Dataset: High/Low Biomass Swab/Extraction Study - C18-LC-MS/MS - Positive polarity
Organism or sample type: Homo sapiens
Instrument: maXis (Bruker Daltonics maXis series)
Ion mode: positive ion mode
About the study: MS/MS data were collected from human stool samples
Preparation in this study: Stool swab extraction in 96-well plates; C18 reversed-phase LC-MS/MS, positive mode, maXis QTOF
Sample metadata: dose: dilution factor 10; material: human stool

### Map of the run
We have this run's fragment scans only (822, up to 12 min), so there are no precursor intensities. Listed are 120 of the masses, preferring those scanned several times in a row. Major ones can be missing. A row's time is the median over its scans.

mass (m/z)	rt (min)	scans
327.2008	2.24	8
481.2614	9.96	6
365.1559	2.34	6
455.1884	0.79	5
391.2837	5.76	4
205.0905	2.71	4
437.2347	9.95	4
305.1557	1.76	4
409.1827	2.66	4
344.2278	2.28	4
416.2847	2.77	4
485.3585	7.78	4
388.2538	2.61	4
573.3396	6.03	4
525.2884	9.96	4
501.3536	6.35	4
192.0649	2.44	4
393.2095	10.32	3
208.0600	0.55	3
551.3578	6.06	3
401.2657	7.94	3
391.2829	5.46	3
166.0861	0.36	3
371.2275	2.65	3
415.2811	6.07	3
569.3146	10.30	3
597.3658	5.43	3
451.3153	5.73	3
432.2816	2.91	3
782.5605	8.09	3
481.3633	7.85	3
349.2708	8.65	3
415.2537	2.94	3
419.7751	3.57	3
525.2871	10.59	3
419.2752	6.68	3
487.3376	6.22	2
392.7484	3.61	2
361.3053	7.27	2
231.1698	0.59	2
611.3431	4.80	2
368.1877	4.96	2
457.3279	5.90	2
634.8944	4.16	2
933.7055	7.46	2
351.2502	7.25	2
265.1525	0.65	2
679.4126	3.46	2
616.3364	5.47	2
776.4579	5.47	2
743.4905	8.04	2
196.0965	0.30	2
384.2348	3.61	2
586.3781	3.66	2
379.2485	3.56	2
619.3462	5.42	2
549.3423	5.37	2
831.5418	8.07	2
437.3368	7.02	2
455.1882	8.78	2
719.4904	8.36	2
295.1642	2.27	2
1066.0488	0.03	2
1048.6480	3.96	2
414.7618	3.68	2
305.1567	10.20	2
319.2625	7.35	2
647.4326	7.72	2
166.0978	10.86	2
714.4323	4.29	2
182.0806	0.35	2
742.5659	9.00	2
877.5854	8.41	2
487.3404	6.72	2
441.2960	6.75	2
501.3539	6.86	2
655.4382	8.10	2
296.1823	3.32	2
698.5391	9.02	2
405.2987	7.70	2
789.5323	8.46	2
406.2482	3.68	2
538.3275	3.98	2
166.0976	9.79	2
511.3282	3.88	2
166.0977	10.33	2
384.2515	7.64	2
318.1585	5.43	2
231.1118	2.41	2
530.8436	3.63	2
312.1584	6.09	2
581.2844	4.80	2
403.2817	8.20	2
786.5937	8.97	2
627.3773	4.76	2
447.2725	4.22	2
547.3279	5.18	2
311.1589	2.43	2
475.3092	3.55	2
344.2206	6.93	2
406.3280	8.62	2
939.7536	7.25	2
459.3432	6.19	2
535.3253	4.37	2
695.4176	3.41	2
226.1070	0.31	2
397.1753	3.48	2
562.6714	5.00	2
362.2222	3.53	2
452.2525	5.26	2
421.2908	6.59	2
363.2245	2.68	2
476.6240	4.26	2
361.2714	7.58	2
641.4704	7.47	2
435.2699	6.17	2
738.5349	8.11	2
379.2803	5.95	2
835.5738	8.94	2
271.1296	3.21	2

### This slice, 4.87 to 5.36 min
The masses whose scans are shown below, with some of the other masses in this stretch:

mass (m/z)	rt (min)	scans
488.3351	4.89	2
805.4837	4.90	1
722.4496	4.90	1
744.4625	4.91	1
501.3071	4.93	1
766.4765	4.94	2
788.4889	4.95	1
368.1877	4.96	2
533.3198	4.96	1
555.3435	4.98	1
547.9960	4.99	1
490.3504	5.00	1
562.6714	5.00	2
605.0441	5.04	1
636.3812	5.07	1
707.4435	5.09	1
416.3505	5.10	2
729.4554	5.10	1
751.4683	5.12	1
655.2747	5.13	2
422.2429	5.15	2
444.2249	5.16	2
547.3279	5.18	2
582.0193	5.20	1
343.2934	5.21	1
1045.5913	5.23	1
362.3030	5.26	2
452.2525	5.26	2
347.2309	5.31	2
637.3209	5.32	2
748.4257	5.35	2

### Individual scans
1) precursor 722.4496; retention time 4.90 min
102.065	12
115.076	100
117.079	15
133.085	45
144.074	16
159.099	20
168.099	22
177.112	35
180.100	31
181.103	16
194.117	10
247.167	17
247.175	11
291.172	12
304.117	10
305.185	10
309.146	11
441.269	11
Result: Small ions: 115.076 C6H11O2+, 102.065 C3H8N3O+.

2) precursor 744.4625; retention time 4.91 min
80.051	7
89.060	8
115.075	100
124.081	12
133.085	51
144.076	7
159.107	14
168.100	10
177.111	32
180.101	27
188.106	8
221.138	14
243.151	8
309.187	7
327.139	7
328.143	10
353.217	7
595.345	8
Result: Small ions: 144.076 C5H10N3O2+, 133.085 C6H13O3+, 115.075 C6H11O2+.

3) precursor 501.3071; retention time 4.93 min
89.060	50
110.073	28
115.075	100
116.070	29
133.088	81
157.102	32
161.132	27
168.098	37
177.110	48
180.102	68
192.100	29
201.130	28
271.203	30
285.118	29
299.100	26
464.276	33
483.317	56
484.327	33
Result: Small ions: 161.132 C12H17+, 116.070 C5H10NO2+, 89.060 C4H9O2+.

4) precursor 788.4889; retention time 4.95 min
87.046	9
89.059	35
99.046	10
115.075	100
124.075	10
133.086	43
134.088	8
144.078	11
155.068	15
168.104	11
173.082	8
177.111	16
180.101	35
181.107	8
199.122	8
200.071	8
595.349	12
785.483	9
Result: Small ions: 133.086 C6H13O3+, 115.075 C6H11O2+, 89.059 C4H9O2+.

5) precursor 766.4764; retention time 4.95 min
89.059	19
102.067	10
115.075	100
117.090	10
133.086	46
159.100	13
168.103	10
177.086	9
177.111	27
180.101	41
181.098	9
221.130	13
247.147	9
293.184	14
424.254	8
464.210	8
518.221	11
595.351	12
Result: Small ions: 133.086 C6H13O3+, 115.075 C6H11O2+, 89.059 C4H9O2+.

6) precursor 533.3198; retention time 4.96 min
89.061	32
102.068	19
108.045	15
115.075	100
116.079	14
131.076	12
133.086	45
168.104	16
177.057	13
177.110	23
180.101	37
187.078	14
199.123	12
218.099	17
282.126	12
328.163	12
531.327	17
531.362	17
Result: Small ions: 133.086 C6H13O3+, 108.045 C6H6NO+.

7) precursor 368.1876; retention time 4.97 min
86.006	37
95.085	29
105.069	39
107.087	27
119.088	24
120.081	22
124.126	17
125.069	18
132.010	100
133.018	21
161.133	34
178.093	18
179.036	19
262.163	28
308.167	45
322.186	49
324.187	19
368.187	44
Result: Best ion formula, uncertain: C19H30NO4S+.
Peaks:
- 368.187 C19H30NO4S+ (precursor)
- 308.167 C17H26NO2S+ loss of C2H4O2
- 262.163 C16H24NS+
- 179.036 C6H11O4S+
- 132.010 C4H6NO2S+
- 120.081 C8H10N+
- 119.088 C6H15S+
- 105.069 C8H9+
- 95.085 C7H11+
- 86.006 C3H4NS+

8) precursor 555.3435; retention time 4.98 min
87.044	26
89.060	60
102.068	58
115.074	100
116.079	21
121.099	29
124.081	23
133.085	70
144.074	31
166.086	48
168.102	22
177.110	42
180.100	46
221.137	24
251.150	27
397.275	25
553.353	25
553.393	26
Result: Small ions: 168.102 C9H14NO2+, 89.060 C4H9O2+, 87.044 C4H7O2+.

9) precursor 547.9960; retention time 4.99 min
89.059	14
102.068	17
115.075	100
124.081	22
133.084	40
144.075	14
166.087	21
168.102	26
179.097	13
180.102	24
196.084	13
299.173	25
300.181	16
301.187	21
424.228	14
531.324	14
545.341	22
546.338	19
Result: Small ions: 144.075 C5H10N3O2+, 115.075 C6H11O2+, 89.059 C4H9O2+.

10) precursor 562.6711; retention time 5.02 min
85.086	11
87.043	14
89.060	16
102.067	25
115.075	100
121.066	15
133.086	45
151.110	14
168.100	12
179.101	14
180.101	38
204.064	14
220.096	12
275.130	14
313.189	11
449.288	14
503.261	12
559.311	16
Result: Small ions: 133.086 C6H13O3+, 87.043 C4H7O2+.

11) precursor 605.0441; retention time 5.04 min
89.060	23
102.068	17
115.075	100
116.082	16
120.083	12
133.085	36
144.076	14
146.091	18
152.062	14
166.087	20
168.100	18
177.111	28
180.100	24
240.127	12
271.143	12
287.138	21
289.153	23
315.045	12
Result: Small ions: 146.091 C5H12N3O2+, 89.060 C4H9O2+.

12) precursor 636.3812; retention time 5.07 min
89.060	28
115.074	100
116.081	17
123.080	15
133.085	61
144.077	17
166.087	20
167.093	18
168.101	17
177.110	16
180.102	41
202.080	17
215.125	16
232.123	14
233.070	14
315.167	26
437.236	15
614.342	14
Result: Small ions: 166.087 C9H12NO2+, 123.080 C8H11O+, 116.081 C4H10N3O+.

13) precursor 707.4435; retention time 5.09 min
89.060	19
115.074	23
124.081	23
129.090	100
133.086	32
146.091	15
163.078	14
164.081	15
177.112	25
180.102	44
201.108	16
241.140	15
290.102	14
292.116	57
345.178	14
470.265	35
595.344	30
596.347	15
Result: Small ions: 146.091 C5H12N3O2+, 133.086 C6H13O3+, 89.060 C4H9O2+.

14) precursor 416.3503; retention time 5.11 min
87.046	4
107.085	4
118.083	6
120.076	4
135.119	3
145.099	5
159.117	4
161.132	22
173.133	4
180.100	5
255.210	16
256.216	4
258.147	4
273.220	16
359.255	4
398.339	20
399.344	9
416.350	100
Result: [M+H]+ of C27H45NO2; best candidate, uncertain: Tomatidine, CC1CCC2(NC1)OC1CC3C4CCC5CC(O)CCC5(C)C4CCC3(C)C1C2C.

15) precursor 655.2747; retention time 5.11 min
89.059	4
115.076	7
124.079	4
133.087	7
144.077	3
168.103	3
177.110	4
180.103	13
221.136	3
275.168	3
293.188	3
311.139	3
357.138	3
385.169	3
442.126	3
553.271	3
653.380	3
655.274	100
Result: Small ions: 89.059 C4H9O2+.

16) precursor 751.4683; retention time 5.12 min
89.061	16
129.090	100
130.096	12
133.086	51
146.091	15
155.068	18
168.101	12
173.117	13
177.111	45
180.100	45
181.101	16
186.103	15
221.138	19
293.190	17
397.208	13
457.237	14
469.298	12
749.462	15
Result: Small ions: 173.117 C9H17O3+, 133.086 C6H13O3+.

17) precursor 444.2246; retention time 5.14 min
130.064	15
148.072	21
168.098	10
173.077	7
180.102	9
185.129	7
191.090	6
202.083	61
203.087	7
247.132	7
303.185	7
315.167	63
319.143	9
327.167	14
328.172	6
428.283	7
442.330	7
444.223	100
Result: Ion C25H31N3NaO3+, likely [M+Na]+ of C25H31N3O3; structure open. Another ion of the same compound would help confirm this.
Peaks:
- 444.223 C25H31N3NaO3+ (precursor)
- 327.167 C17H24N2NaO3+
- 303.185 C21H23N2+
- 247.132 C15H19O3+
- 202.083 C10H13NNaO2+
- 168.098 C7H15NNaO2+
- 130.064 C9H8N+

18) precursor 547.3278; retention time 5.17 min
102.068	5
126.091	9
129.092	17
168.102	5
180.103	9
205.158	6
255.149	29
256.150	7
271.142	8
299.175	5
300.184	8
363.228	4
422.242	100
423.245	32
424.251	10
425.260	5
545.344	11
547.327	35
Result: Ion C32H43N4O4+, likely [M+H]+ of C32H42N4O4; structure open.
Peaks:
- 547.327 C32H43N4O4+ (precursor)
- 422.242 C25H32N3O3+
- 299.175 C18H23N2O2+
- 271.142 C16H19N2O2+
- 255.149 C16H19N2O+
- 205.158 C14H21O+
- 168.102 C9H14NO2+
- 126.091 C7H12NO+

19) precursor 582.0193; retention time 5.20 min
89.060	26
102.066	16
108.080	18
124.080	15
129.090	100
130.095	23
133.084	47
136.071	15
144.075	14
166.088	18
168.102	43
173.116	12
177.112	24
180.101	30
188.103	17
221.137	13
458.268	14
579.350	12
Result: Small ions: 144.075 C5H10N3O2+, 108.080 C7H10N+, 102.066 C3H8N3O+, 89.060 C4H9O2+.

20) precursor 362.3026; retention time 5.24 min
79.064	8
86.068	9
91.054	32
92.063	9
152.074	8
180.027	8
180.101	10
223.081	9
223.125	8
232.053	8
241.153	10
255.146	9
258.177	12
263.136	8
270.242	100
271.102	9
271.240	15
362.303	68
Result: Best ion formula, uncertain: C23H40NO2+. This scan alone may not settle the call.
Peaks:
- 362.303 C23H40NO2+ (precursor)
- 271.240 C20H31+ loss of C3H9NO2
- 270.242 C16H32NO2+ loss of C7H8
- 180.101 C10H14NO2+
- 91.054 C7H7+

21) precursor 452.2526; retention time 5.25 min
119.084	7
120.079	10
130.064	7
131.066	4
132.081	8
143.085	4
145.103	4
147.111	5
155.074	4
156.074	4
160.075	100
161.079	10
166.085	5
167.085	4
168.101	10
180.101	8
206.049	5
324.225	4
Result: Ion C26H34N3O4+, likely [M+H]+ of C26H33N3O4; structure open.
Peaks:
- 180.101 C10H14NO2+
- 168.101 C9H14NO2+
- 166.085 C9H12NO2+
- 160.075 C10H10NO+
- 147.111 C6H15N2O2+
- 143.085 C11H11+
- 132.081 C9H10N+
- 130.064 C9H8N+
- 120.079 C8H10N+

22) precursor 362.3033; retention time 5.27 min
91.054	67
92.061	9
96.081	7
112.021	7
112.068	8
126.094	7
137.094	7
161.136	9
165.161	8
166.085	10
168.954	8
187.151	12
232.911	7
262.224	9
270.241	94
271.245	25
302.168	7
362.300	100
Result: Formula candidates: C23H40NO2+, score 0.42. Small ions: 96.081 C6H10N+, 91.054 C7H7+.

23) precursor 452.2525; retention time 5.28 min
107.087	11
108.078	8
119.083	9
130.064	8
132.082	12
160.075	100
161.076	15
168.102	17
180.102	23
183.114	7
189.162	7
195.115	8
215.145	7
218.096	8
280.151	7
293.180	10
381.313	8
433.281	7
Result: Ion C26H34N3O4+, likely [M+H]+ of C26H33N3O4; structure open.
Peaks:
- 218.096 C16H12N+
- 195.115 C15H15+
- 180.102 C10H14NO2+
- 168.102 C9H14NO2+
- 160.075 C10H10NO+
- 130.064 C9H8N+

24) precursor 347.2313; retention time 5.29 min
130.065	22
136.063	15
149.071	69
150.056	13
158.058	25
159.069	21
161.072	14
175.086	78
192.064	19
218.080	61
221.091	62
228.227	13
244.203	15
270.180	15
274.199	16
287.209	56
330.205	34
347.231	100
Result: Ion C20H31N2O3+, likely [M+H]+ of C20H30N2O3; structure open.
Peaks:
- 347.231 C20H31N2O3+ (precursor)
- 330.205 C20H28NO3+ loss of NH3
- 287.209 C18H27N2O+ loss of C2H4O2
- 221.091 C11H13N2O3+
- 218.080 C12H12NO3+
- 192.064 C10H10NO3+
- 175.086 C10H11N2O+
- 136.063 C7H8N2O+•
- 130.065 C9H8N+

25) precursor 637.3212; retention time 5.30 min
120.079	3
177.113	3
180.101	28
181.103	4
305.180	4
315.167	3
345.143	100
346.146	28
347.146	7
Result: Best ion formula, uncertain: C34H45N4O8+.
Peaks:
- 345.143 C18H21N2O5+
- 180.101 C10H14NO2+

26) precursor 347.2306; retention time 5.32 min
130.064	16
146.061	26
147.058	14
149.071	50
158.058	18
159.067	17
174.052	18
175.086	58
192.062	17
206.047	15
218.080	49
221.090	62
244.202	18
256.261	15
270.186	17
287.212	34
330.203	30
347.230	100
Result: Ion C20H31N2O3+, likely [M+H]+ of C20H30N2O3; structure open.
Peaks:
- 347.230 C20H31N2O3+ (precursor)
- 330.203 C20H28NO3+ loss of NH3
- 287.212 C18H27N2O+ loss of C2H4O2
- 221.090 C11H13N2O3+
- 218.080 C12H12NO3+
- 175.086 C10H11N2O+
- 159.067 C10H9NO+•
- 149.071 C8H9N2O+
- 130.064 C9H8N+

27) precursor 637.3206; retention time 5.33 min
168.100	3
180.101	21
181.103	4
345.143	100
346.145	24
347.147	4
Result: Best ion formula, uncertain: C34H45N4O8+.
Peaks:
- 345.143 C18H21N2O5+
- 180.101 C10H14NO2+

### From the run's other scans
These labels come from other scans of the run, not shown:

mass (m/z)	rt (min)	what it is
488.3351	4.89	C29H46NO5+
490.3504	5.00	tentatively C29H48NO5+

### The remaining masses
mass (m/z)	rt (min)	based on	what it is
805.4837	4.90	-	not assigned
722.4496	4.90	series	probably a PEG-type polymer or detergent, in a series 44.026 Da apart in neutral mass
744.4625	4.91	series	probably a PEG-type polymer or detergent, in a series 44.026 Da apart in neutral mass
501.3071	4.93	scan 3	not assigned
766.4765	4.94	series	probably a PEG-type polymer or detergent, in a series 44.026 Da apart in neutral mass
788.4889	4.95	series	probably a PEG-type polymer or detergent, in a series 44.026 Da apart in neutral mass
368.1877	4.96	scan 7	tentatively C19H30NO4S+
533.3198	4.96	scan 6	not assigned
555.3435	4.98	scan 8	not assigned
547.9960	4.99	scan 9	not assigned
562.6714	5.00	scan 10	not assigned
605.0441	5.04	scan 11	not assigned
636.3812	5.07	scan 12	not assigned
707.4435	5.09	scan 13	not assigned
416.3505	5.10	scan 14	tentatively Tomatidine, C27H45NO2 [M+H]+
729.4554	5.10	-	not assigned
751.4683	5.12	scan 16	not assigned
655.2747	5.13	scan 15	not assigned
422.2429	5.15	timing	probably [M+H]+ of the molecule that gives 444.2249 (C25H31N3O3)
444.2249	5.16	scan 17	probably C25H31N3O3 [M+Na]+
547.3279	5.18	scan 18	probably C32H42N4O4 [M+H]+
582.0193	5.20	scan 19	not assigned
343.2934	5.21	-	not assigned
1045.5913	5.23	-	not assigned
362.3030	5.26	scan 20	tentatively C23H40NO2+
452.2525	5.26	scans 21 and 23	probably C26H33N3O4 [M+H]+
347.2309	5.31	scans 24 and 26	probably C20H30N2O3 [M+H]+
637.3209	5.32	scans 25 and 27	tentatively C34H45N4O8+
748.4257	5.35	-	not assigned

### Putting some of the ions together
- At 5.16 min, 2 masses probably come from one molecule, C25H31N3O3: 444.2249 [M+Na]+ and 422.2429 [M+H]+.